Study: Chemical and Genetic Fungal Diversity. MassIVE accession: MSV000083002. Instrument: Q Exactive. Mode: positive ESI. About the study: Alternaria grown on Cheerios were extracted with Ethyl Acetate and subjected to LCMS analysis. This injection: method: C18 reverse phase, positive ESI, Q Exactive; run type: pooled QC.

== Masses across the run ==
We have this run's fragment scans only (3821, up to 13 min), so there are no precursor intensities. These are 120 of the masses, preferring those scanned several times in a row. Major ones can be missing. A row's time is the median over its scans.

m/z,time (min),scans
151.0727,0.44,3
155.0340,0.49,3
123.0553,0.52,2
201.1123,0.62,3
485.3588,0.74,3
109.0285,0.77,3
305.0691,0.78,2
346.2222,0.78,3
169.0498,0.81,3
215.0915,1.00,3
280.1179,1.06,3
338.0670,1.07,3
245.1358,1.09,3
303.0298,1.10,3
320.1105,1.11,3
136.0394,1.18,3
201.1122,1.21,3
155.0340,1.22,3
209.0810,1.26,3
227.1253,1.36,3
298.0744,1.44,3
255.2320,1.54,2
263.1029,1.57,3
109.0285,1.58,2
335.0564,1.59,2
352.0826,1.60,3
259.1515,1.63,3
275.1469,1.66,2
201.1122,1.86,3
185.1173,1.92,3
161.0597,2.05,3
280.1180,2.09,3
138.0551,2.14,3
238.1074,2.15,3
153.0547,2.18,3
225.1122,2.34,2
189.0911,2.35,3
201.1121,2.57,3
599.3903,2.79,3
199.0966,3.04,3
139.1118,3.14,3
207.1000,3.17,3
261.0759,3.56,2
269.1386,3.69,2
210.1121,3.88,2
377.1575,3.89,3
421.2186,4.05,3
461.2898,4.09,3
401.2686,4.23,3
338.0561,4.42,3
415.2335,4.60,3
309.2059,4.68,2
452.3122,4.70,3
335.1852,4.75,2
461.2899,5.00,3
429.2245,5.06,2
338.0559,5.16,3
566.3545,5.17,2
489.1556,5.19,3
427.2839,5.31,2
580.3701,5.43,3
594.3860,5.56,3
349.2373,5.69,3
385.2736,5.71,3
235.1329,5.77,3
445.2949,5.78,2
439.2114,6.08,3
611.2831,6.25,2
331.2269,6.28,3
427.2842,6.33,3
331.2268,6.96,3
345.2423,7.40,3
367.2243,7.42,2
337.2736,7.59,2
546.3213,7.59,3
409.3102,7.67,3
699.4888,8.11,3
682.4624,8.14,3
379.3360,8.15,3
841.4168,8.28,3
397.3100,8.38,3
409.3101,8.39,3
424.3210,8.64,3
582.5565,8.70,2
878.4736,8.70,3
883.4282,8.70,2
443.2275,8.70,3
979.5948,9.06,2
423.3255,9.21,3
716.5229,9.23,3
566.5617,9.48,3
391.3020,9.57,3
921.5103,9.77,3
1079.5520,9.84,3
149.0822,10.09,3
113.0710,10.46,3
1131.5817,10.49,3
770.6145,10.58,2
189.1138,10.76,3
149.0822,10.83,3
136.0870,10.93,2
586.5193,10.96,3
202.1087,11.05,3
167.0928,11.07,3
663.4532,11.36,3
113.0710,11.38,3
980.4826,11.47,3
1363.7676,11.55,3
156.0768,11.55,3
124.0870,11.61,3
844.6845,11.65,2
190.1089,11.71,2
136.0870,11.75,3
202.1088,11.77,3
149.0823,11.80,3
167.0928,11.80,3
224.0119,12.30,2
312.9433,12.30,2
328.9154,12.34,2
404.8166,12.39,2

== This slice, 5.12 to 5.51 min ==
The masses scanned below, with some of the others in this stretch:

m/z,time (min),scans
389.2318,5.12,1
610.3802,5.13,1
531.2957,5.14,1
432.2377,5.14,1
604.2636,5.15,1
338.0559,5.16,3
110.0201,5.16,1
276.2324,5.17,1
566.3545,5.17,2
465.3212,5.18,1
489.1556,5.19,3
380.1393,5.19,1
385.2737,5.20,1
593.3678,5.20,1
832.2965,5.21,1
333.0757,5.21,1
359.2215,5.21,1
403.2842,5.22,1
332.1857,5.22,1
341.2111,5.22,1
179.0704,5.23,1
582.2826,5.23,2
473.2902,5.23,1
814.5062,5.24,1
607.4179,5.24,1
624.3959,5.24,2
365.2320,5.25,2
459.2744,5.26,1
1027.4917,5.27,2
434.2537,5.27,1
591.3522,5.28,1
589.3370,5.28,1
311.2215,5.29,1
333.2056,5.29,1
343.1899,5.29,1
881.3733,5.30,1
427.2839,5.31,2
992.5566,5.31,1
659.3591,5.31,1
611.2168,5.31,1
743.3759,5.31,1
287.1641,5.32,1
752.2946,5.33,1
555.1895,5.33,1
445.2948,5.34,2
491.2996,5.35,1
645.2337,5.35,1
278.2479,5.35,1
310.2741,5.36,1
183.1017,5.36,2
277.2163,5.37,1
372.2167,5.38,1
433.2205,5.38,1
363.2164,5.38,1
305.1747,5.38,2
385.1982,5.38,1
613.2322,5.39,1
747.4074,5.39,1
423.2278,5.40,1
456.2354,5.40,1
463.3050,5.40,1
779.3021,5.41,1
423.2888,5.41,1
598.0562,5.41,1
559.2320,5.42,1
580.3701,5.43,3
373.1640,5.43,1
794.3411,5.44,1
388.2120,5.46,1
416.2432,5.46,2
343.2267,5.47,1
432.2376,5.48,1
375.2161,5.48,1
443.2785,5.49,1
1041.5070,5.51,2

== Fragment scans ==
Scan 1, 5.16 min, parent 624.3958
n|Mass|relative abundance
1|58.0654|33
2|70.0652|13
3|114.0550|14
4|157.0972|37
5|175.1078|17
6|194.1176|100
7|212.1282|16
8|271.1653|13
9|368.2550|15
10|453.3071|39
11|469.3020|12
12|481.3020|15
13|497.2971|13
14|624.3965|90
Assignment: Likely formula C31H53N5O8 ([M+H]+, ion C31H54N5O8+). Estimated probability 0.98.
Assigned peaks: 58.0654 = C3H8N+ | 70.0652 = C4H8N+ | 114.0550 = C5H8NO2+ | 157.0972 = C7H13N2O2+ | 175.1078 = C7H15N2O3+ | 194.1176 = C11H16NO2+ | 212.1282 = C11H18NO3+ | 271.1653 = C13H23N2O4+ | 368.2550 = C19H34N3O4+ | 453.3071 = C23H41N4O5+ (C8H13NO3 lost) | 469.3020 = C23H41N4O6+ (C8H13NO2 lost) | 481.3020 = C24H41N4O6+ (C7H13NO2 lost) | 497.2971 = C24H41N4O7+ (C7H13NO lost) | 624.3965 = precursor

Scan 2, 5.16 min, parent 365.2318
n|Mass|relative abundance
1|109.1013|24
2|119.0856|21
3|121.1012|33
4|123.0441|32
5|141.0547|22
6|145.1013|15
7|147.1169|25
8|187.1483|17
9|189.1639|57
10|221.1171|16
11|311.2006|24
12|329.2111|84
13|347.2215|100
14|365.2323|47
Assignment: The ion is C21H33O5+. Estimated probability 1.00.
Assigned peaks: 109.1013 = C8H13+ | 119.0856 = C9H11+ | 121.1012 = C9H13+ | 123.0441 = C7H7O2+ | 141.0547 = C7H9O3+ | 145.1013 = C11H13+ | 147.1169 = C11H15+ | 187.1483 = C14H19+ (C7H14O5 lost) | 189.1639 = C14H21+ (C7H12O5 lost) | 221.1171 = C13H17O3+ (C8H16O2 lost) | 311.2006 = C21H27O2+ (3 H2O lost) | 329.2111 = C21H29O3+ (2 H2O lost) | 347.2215 = C21H31O4+ (H2O lost) | 365.2323 = precursor

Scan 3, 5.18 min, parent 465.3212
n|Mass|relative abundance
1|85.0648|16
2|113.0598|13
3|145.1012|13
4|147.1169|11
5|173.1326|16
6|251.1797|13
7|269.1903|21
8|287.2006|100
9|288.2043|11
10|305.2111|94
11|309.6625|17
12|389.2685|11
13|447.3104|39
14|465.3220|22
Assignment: The ion is C27H45O6+. Estimated probability 1.00.
Assigned peaks: 85.0648 = C5H9O+ | 113.0598 = C6H9O2+ | 145.1012 = C11H13+ | 147.1169 = C11H15+ | 173.1326 = C13H17+ | 251.1797 = C19H23+ | 287.2006 = C19H27O2+ (C8H18O4 lost) | 305.2111 = C19H29O3+ (C8H16O3 lost) | 389.2685 = C24H37O4+ (C3H8O2 lost) | 447.3104 = C27H43O5+ (H2O lost) | 465.3220 = precursor

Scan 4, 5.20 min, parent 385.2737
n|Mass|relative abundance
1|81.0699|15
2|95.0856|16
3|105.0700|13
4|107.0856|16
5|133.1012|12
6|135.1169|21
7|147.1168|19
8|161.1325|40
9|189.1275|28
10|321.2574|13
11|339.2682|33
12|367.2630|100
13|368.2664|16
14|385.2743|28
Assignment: The ion is C25H37O3+. Estimated probability 1.00.
Assigned peaks: 81.0699 = C6H9+ | 95.0856 = C7H11+ | 105.0700 = C8H9+ | 107.0856 = C8H11+ | 133.1012 = C10H13+ | 135.1169 = C10H15+ | 147.1168 = C11H15+ | 161.1325 = C12H17+ | 189.1275 = C13H17O+ (C12H20O2 lost) | 321.2574 = C24H33+ (CH2O2 + H2O lost) | 339.2682 = C24H35O+ (CH2O2 lost) | 367.2630 = C25H35O2+ (H2O lost) | 385.2743 = precursor

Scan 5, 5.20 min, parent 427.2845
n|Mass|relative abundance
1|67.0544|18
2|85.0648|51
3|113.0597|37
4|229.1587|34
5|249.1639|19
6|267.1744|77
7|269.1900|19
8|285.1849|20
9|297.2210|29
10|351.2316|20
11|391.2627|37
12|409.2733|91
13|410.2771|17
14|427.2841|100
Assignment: The ion is C27H39O4+. Estimated probability 0.99. Class: Steroids and steroid derivatives.
Assigned peaks: 67.0544 = C5H7+ | 85.0648 = C5H9O+ | 113.0597 = C6H9O2+ | 229.1587 = C16H21O+ (C11H18O3 lost) | 249.1639 = C19H21+ (C8H18O4 lost) | 267.1744 = C19H23O+ (C8H16O3 lost) | 269.1900 = C19H25O+ (C8H14O3 lost) | 285.1849 = C19H25O2+ (C8H14O2 lost) | 297.2210 = C21H29O+ (C6H10O3 lost) | 351.2316 = C24H31O2+ (C3H8O2 lost) | 391.2627 = C27H35O2+ (2 H2O lost) | 409.2733 = C27H37O3+ (H2O lost) | 427.2841 = precursor

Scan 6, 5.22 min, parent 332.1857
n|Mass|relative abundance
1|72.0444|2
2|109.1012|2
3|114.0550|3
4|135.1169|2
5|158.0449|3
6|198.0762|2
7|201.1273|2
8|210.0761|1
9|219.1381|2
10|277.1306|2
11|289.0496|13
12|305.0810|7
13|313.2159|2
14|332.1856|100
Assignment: Tentative composition C19H26NO4+.

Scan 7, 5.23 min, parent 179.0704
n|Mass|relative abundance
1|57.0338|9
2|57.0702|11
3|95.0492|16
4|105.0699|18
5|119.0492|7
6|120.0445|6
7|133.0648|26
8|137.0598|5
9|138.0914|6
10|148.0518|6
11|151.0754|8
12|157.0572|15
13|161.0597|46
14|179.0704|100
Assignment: Likely formula C10H10O3 ([M+H]+, ion C10H11O3+). Estimated probability 0.87.
Assigned peaks: 57.0338 = C3H5O+ (C7H6O2 lost) | 95.0492 = C6H7O+ (C4H4O2 lost) | 105.0699 = C8H9+ (C2H2O3 lost) | 119.0492 = C8H7O+ (C2H4O2 lost) | 133.0648 = C9H9O+ (CH2O2 lost) | 137.0598 = C8H9O2+ (C2H2O lost) | 148.0518 = C9H8O2+• | 151.0754 = C9H11O2+ (CO lost) | 161.0597 = C10H9O2+ (H2O lost) | 179.0704 = precursor

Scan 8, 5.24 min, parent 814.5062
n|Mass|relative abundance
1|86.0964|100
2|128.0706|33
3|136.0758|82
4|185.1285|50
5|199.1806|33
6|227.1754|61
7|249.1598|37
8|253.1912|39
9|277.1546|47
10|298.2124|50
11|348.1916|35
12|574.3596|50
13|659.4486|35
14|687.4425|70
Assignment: Small ions: 136.0758 C8H10NO+, 128.0706 C6H10NO2+, 86.0964 C5H12N+. Often a marker: 136.0758 (tyrosine immonium); isomers are possible.

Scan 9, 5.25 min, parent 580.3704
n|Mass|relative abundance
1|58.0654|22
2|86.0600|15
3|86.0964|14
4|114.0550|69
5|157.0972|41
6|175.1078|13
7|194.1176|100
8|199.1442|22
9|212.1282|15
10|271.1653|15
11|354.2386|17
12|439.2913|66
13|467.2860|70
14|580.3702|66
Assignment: [M+H]+ of destruxin B2 (C29H49N5O7); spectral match. CC(C)CC1OC(=O)CCNC(=O)C(C)N(C)C(=O)C(C(C)C)N(C)C(=O)C(C(C)C)NC(=O)C2CCCN2C1=O.
Assigned peaks: 58.0654 = C3H8N+ | 86.0600 = C4H8NO+ | 86.0964 = C5H12N+ | 114.0550 = C5H8NO2+ | 157.0972 = C7H13N2O2+ | 175.1078 = C7H15N2O3+ | 194.1176 = C11H16NO2+ | 199.1442 = C10H19N2O2+ | 212.1282 = C11H18NO3+ | 271.1653 = C13H23N2O4+ | 354.2386 = C18H32N3O4+ | 439.2913 = C22H39N4O5+ (C7H11NO2 lost) | 467.2860 = C23H39N4O6+ (C6H11NO lost) | 580.3702 = precursor

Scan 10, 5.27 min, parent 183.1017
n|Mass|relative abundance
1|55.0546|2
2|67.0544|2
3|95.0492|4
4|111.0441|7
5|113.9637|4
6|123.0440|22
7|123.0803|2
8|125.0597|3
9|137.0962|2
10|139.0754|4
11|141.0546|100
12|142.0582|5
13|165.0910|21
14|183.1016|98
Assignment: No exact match. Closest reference: 2-Methyl-5-(prop-1-en-2-yl)cyclohex-3-enone, C=C(C)C1C=CC(C)C(=O)C1 ([M+H]+ 151.1117), shifted by +31.9898 (+O2). That gives C10H14O3 ([M+H]+). Suggests two more oxygens. Treat the relationship as a lead only.
Assigned peaks: 95.0492 = C6H7O+ (C4H8O2 lost) | 123.0440 = C7H7O2+ (C3H8O lost) | 123.0803 = C8H11O+ (C2H4O2 lost) | 125.0597 = C7H9O2+ (C3H6O lost) | 139.0754 = C8H11O2+ (C2H4O lost) | 141.0546 = C7H9O3+ (C3H6 lost) | 165.0910 = C10H13O2+ (H2O lost) | 183.1016 = precursor

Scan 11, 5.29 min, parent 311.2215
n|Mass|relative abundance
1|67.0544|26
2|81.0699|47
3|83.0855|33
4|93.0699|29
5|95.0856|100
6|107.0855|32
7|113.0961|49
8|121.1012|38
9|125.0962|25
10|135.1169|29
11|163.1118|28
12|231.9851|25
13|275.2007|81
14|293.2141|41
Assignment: The ion is C18H31O4+. Estimated probability 1.00.
Assigned peaks: 67.0544 = C5H7+ | 81.0699 = C6H9+ | 83.0855 = C6H11+ | 93.0699 = C7H9+ | 95.0856 = C7H11+ | 107.0855 = C8H11+ | 113.0961 = C7H13O+ (C11H18O3 lost) | 121.1012 = C9H13+ (C9H18O4 lost) | 125.0962 = C8H13O+ (C10H18O3 lost) | 135.1169 = C10H15+ (C8H16O4 lost) | 163.1118 = C11H15O+ (C7H16O3 lost) | 275.2007 = C18H27O2+ (2 H2O lost)

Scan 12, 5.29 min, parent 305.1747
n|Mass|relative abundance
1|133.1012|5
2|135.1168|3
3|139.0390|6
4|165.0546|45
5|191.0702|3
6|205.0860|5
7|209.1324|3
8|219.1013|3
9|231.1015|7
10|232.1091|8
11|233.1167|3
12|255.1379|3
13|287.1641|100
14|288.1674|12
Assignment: Likely formula C18H24O4 ([M+H]+, ion C18H25O4+). Estimated probability 0.97.
Ranked candidates for C18H24O4 [M+H]+: solanapyrone E, COc1cc(C2C(C)C=CC3CCCCC32)oc(=O)c1CO 6% | prosolanapyrone II, CC=CC=CCCCCC=Cc1cc(OC)c(CO)c(=O)o1 6% | other 88%
Assigned peaks: 133.1012 = C10H13+ (C8H12O4 lost) | 139.0390 = C7H7O3+ (C11H18O lost) | 165.0546 = C9H9O3+ (C9H16O lost) | 205.0860 = C12H13O3+ (C6H12O lost) | 231.1015 = C14H15O3+ (C4H10O lost) | 287.1641 = C18H23O3+ (H2O lost)

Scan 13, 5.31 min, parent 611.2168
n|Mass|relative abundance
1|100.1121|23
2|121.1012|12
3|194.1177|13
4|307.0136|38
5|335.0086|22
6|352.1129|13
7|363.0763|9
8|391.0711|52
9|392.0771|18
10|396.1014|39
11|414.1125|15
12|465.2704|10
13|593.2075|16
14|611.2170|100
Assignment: Neutral losses: H2O to 593.2075. Small ions: 121.1012 C9H13+, 100.1121 C6H14N+.

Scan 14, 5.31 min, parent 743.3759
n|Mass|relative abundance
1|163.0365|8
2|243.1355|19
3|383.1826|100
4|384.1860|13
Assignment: Tentative composition C42H56NaO10+. Estimated probability 0.87.
Assigned peaks: 163.0365 = C7H8NaO3+ | 243.1355 = C14H20NaO2+ | 383.1826 = C21H28NaO5+

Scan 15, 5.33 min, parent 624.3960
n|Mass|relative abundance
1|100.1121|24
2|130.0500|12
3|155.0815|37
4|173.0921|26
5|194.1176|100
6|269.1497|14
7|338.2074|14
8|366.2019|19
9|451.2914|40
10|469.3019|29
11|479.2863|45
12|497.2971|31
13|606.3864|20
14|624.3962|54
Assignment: Likely formula C31H53N5O8 ([M+H]+, ion C31H54N5O8+). Estimated probability 0.99. Class: Peptidomimetics.
Assigned peaks: 100.1121 = C6H14N+ | 130.0500 = C5H8NO3+ | 155.0815 = C7H11N2O2+ | 173.0921 = C7H13N2O3+ | 194.1176 = C11H16NO2+ | 269.1497 = C13H21N2O4+ | 338.2074 = C17H28N3O4+ | 366.2019 = C18H28N3O5+ | 451.2914 = C23H39N4O5+ (C8H15NO3 lost) | 469.3019 = C23H41N4O6+ (C8H13NO2 lost) | 479.2863 = C24H39N4O6+ (C7H15NO2 lost) | 497.2971 = C24H41N4O7+ (C7H13NO lost) | 606.3864 = C31H52N5O7+ (H2O lost) | 624.3962 = precursor

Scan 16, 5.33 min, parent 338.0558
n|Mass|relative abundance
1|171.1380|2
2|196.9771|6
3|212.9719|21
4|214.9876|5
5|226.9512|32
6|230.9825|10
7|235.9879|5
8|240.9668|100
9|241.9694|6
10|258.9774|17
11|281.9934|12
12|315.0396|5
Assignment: Reads as inorganic or metal-containing ion. Estimated probability 0.80.

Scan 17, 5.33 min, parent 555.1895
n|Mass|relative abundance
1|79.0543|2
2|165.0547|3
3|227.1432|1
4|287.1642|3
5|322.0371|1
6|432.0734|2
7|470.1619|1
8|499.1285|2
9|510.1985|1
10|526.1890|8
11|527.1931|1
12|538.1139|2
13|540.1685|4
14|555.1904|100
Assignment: Small ions: 79.0543 C6H7+.

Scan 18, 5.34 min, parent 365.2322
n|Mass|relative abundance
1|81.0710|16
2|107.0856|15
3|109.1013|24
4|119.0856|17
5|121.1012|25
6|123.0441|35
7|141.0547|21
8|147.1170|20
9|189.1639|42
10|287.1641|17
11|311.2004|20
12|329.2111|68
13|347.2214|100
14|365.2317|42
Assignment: The ion is C21H33O5+. Estimated probability 1.00.
Assigned peaks: 107.0856 = C8H11+ | 109.1013 = C8H13+ | 119.0856 = C9H11+ | 121.1012 = C9H13+ | 123.0441 = C7H7O2+ | 141.0547 = C7H9O3+ | 147.1170 = C11H15+ | 189.1639 = C14H21+ (C7H12O5 lost) | 287.1641 = C18H23O3+ | 311.2004 = C21H27O2+ (3 H2O lost) | 329.2111 = C21H29O3+ (2 H2O lost) | 347.2214 = C21H31O4+ (H2O lost) | 365.2317 = precursor

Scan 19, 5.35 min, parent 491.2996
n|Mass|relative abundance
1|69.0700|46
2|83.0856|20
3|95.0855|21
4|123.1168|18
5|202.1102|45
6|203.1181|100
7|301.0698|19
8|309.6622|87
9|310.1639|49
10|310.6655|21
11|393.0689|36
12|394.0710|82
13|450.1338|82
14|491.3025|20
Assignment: The ion is C28H43O7+. This scan alone may not settle the call. Much of the strong signal is not assigned to this ion.

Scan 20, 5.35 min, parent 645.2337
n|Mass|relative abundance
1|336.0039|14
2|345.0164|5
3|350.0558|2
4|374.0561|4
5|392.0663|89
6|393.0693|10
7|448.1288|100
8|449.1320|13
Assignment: Tentative composition C33H39O13+. The selected precursor is its M+2 isotope peak.

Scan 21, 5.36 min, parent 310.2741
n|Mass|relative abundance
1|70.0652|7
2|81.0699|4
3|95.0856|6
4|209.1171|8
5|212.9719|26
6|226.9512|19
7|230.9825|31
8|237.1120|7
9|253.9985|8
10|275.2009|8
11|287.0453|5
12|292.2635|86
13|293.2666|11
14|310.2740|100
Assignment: The ion is C19H36NO2+.

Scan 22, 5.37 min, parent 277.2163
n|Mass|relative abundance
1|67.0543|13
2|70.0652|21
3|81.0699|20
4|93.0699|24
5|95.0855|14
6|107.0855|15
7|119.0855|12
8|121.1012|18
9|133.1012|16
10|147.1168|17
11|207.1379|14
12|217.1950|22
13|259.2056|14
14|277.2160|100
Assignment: Neutral losses: H2O to 259.2056, C2H4O2 to 217.1950. Small ions: 147.1168 C11H15+, 133.1012 C10H13+, 121.1012 C9H13+, 119.0855 C9H11+, 107.0855 C8H11+, 95.0855 C7H11+, 93.0699 C7H9+, 81.0699 C6H9+, 70.0652 C4H8N+, 67.0543 C5H7+. Often a marker: 70.0652 (proline immonium); isomers are possible.

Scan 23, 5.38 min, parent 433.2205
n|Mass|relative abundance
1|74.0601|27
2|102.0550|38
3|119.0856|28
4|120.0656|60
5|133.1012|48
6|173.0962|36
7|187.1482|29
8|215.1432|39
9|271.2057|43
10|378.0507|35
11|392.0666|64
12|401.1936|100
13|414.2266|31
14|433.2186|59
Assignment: Neutral losses: CH4O to 401.1936. Small ions: 133.1012 C10H13+, 120.0656 C4H10NO3+, 119.0856 C9H11+, 102.0550 C4H8NO2+, 74.0601 C3H8NO+.

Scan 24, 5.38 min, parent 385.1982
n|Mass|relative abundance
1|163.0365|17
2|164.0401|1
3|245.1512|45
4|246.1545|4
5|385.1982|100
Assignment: Likely formula C21H30O5 ([M+Na]+, ion C21H30NaO5+). Estimated probability 0.72.
Ranked candidates for C21H30O5 [M+Na]+: Talarolutin A, CC1CC(=O)C2=C(O1)OC1(C)CCC3C(C)(C)C(O)CC(=O)C3(C)C1C2 6% | CC1CC(=O)C2=C(O1)OC1(C)CCC3(O)C(C)(C)CCC(=O)C3(C)C1C2 4% | other 90%
Assigned peaks: 163.0365 = C7H8NaO3+ | 245.1512 = C14H22NaO2+ (C7H8O3 lost) | 385.1982 = precursor

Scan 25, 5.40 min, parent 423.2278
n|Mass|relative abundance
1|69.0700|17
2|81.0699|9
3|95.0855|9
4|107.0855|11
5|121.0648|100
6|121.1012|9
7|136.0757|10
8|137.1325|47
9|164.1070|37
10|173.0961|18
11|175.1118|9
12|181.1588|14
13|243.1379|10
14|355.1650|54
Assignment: Tentatively Alternarizine B, COc1ccc(CC2C(=O)NC(Cc3ccc(OCC=C(C)C)cc3)C(=O)N2C)cc1 or a related isomer (C25H30N2O4, [M+H]+). Estimated probability 0.50.
Ranked candidates for C25H30N2O4 [M+H]+: Alternarizine B, COc1ccc(CC2C(=O)NC(Cc3ccc(OCC=C(C)C)cc3)C(=O)N2C)cc1 32% | other 68%
Assigned peaks: 69.0700 = C5H9+ | 81.0699 = C6H9+ | 95.0855 = C7H11+ | 107.0855 = C8H11+ | 121.0648 = C8H9O+ | 121.1012 = C9H13+ | 136.0757 = C8H10NO+ | 137.1325 = C10H17+ | 164.1070 = C10H14NO+ | 173.0961 = C12H13O+ | 175.1118 = C12H15O+ | 181.1588 = C12H21O+ | 243.1379 = C16H19O2+ (C9H12N2O2 lost) | 355.1650 = C20H23N2O4+ (C5H8 lost)

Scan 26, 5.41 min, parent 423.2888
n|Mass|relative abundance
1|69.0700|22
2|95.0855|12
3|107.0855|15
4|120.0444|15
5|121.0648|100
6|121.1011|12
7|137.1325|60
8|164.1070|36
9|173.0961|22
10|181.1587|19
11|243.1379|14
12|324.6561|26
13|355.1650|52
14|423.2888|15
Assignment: Tentative composition C28H39O3+. This scan alone may not settle the call. Estimated probability 0.76.
Assigned peaks: 69.0700 = C5H9+ | 95.0855 = C7H11+ | 107.0855 = C8H11+ | 121.0648 = C8H9O+ | 121.1011 = C9H13+ | 137.1325 = C10H17+ | 173.0961 = C12H13O+ | 181.1587 = C12H21O+ | 243.1379 = C16H19O2+ (C12H20O lost) | 423.2888 = precursor

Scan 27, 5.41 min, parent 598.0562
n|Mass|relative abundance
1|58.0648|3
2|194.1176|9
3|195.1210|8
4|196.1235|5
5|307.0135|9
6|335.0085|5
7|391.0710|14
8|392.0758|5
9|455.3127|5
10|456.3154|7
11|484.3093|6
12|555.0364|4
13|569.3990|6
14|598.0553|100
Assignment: Small ions: 58.0648 C3H8N+.

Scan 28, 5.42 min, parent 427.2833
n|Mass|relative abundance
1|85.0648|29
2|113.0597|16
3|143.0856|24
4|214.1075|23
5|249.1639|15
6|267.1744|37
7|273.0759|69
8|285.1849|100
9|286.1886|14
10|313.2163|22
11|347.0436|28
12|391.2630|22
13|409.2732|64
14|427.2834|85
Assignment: Neutral losses: H2O to 409.2732, 2 H2O to 391.2630. Small ions: 143.0856 C11H11+, 113.0597 C6H9O2+, 85.0648 C5H9O+.

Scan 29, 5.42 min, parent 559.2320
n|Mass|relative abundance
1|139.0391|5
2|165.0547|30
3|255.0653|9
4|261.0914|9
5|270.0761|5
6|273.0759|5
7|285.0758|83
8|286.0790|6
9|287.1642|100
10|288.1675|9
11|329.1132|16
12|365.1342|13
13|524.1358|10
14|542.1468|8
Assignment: Small ions: 139.0391 C7H7O3+. Candidate ion formulas, none certain: C25H39N2O10S+ 0.26.

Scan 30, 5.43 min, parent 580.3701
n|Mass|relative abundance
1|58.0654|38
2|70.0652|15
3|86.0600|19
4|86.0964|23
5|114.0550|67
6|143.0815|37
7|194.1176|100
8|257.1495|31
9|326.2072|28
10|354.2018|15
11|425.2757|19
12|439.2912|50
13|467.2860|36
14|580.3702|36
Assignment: Tentatively CCC(C)C1NC(=O)C2CCCN2C(=O)C(C(C)C)OC(=O)CCNC(=O)C(C)N(C)C(=O)C(C(C)C)N(C)C1=O or a related isomer (C29H49N5O7, [M+H]+). Estimated probability 0.51.
Assigned peaks: 58.0654 = C3H8N+ | 70.0652 = C4H8N+ | 86.0600 = C4H8NO+ | 86.0964 = C5H12N+ | 114.0550 = C5H8NO2+ | 143.0815 = C6H11N2O2+ | 194.1176 = C11H16NO2+ | 257.1495 = C12H21N2O4+ | 326.2072 = C16H28N3O4+ | 354.2018 = C17H28N3O5+ | 425.2757 = C21H37N4O5+ (C8H13NO2 lost) | 439.2912 = C22H39N4O5+ (C7H11NO2 lost) | 467.2860 = C23H39N4O6+ (C6H11NO lost) | 580.3702 = precursor

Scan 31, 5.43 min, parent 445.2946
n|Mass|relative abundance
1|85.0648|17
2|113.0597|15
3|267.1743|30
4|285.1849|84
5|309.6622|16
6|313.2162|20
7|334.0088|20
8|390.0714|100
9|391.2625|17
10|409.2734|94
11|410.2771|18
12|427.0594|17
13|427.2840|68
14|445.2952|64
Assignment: Likely formula C27H40O5 ([M+H]+, ion C27H41O5+). Estimated probability 0.80.
Assigned peaks: 85.0648 = C5H9O+ | 113.0597 = C6H9O2+ | 267.1743 = C19H23O+ (C8H18O4 lost) | 285.1849 = C19H25O2+ (C8H16O3 lost) | 313.2162 = C21H29O2+ (C6H12O3 lost) | 391.2625 = C27H35O2+ (3 H2O lost) | 409.2734 = C27H37O3+ (2 H2O lost) | 427.2840 = C27H39O4+ (H2O lost) | 445.2952 = precursor

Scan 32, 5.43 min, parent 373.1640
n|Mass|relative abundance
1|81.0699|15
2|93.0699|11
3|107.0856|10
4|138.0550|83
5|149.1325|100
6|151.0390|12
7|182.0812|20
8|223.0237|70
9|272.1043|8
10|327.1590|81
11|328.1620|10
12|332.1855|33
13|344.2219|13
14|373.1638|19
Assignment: Tentative composition C21H25O6+. This scan alone may not settle the call. Estimated probability 0.73.
Assigned peaks: 81.0699 = C6H9+ | 93.0699 = C7H9+ | 107.0856 = C8H11+ | 149.1325 = C11H17+ | 151.0390 = C8H7O3+ | 223.0237 = C10H7O6+ (C11H18 lost) | 327.1590 = C20H23O4+ (CH2O2 lost) | 373.1638 = precursor

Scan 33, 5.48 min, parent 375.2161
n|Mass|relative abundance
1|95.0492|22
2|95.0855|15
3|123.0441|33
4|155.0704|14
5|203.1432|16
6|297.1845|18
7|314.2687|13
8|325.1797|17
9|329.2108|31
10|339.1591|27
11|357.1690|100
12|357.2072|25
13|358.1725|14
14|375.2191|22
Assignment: Likely formula C22H30O5 ([M+H]+, ion C22H31O5+). Estimated probability 0.90. Class: Prenol lipids.
Assigned peaks: 95.0492 = C6H7O+ | 95.0855 = C7H11+ | 123.0441 = C7H7O2+ | 155.0704 = C8H11O3+ | 203.1432 = C14H19O+ (C8H12O4 lost) | 297.1845 = C20H25O2+ (C2H6O3 lost) | 325.1797 = C21H25O3+ | 329.2108 = C21H29O3+ (CH2O2 lost) | 357.2072 = C22H29O4+ (H2O lost) | 375.2191 = precursor

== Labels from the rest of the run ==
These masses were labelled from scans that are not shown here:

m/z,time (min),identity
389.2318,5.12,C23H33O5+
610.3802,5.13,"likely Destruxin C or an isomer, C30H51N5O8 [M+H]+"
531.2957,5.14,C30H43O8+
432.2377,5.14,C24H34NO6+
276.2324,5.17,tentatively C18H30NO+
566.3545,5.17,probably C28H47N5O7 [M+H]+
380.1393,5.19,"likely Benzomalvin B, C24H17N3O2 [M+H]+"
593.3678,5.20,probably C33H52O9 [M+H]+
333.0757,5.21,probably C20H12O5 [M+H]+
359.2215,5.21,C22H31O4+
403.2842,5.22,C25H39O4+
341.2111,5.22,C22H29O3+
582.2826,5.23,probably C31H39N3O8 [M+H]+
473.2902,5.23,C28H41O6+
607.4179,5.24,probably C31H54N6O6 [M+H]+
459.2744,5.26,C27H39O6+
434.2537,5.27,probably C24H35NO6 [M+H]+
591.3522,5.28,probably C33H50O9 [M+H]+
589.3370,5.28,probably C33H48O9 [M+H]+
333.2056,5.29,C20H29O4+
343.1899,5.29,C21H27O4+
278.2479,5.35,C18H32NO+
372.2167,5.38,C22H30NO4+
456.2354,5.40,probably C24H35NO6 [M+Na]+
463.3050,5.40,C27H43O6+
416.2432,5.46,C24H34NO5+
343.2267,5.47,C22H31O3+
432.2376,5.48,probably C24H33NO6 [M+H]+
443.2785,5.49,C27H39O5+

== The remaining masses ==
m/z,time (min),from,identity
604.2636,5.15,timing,probably [M+Na]+ of the molecule that gives 582.2826 (C31H39N3O8)
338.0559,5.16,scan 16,probably an inorganic or metal-containing ion
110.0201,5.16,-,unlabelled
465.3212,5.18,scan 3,C27H45O6+
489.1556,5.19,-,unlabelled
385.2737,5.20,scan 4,C25H37O3+
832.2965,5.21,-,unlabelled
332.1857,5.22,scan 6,tentatively C19H26NO4+
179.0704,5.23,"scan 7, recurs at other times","probably C10H10O3 [M+H]+ (perhaps background, or a peak's tail)"
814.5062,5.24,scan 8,unlabelled
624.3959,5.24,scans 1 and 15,probably C31H53N5O8 [M+H]+
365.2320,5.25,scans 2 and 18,C21H33O5+
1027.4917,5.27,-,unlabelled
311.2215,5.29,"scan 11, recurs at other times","C18H31O4+ (perhaps background, or a peak's tail)"
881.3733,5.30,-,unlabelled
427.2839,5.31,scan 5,C27H39O4+
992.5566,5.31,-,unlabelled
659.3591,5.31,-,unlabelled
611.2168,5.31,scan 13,unlabelled
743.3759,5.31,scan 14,tentatively C42H56NaO10+
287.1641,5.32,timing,probably [M+H-H2O]+ of the molecule that gives 305.1747 (C18H24O4)
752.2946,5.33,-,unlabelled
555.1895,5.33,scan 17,unlabelled
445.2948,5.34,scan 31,probably C27H40O5 [M+H]+
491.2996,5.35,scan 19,probably C28H43O7+ (the spectrum may be mixed)
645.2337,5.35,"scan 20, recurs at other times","perhaps an isotope peak of C33H39O13+ (perhaps background, or a peak's tail)"
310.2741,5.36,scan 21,probably C19H36NO2+
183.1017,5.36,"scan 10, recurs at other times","probably C10H14O3 [M+H]+ (perhaps background, or a peak's tail)"
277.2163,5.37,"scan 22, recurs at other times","unlabelled (perhaps background, or a peak's tail)"
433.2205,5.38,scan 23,unlabelled
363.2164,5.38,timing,probably [M+H]+ of the molecule that gives 385.1982 (C21H30O5)
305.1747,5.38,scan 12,probably C18H24O4 [M+H]+
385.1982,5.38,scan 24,probably C21H30O5 [M+Na]+
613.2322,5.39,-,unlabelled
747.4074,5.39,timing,probably [2M+Na]+ of the molecule that gives 385.1982 (C21H30O5)
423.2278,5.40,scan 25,"tentatively Alternarizine B or an isomer, C25H30N2O4 [M+H]+"
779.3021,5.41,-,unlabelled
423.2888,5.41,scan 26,tentatively C28H39O3+
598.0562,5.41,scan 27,unlabelled
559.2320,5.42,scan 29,unlabelled
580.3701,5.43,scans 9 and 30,"putatively destruxin B2, C29H49N5O7 [M+H]+"
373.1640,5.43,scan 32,tentatively C21H25O6+
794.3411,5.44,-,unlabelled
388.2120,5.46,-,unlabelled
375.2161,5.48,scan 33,probably C22H30O5 [M+H]+
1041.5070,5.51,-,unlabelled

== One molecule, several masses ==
- At 5.23 min, 2 masses probably come from one molecule, C31H39N3O8: 582.2826 [M+H]+ and 604.2636 [M+Na]+.
- At 5.38 min, 2 masses probably come from one molecule, C18H24O4: 305.1747 [M+H]+ and 287.1641 [M+H-H2O]+.
- At 5.38 min, 3 masses probably come from one molecule, C21H30O5: 385.1982 [M+Na]+, 363.2164 [M+H]+ and 747.4074 [2M+Na]+.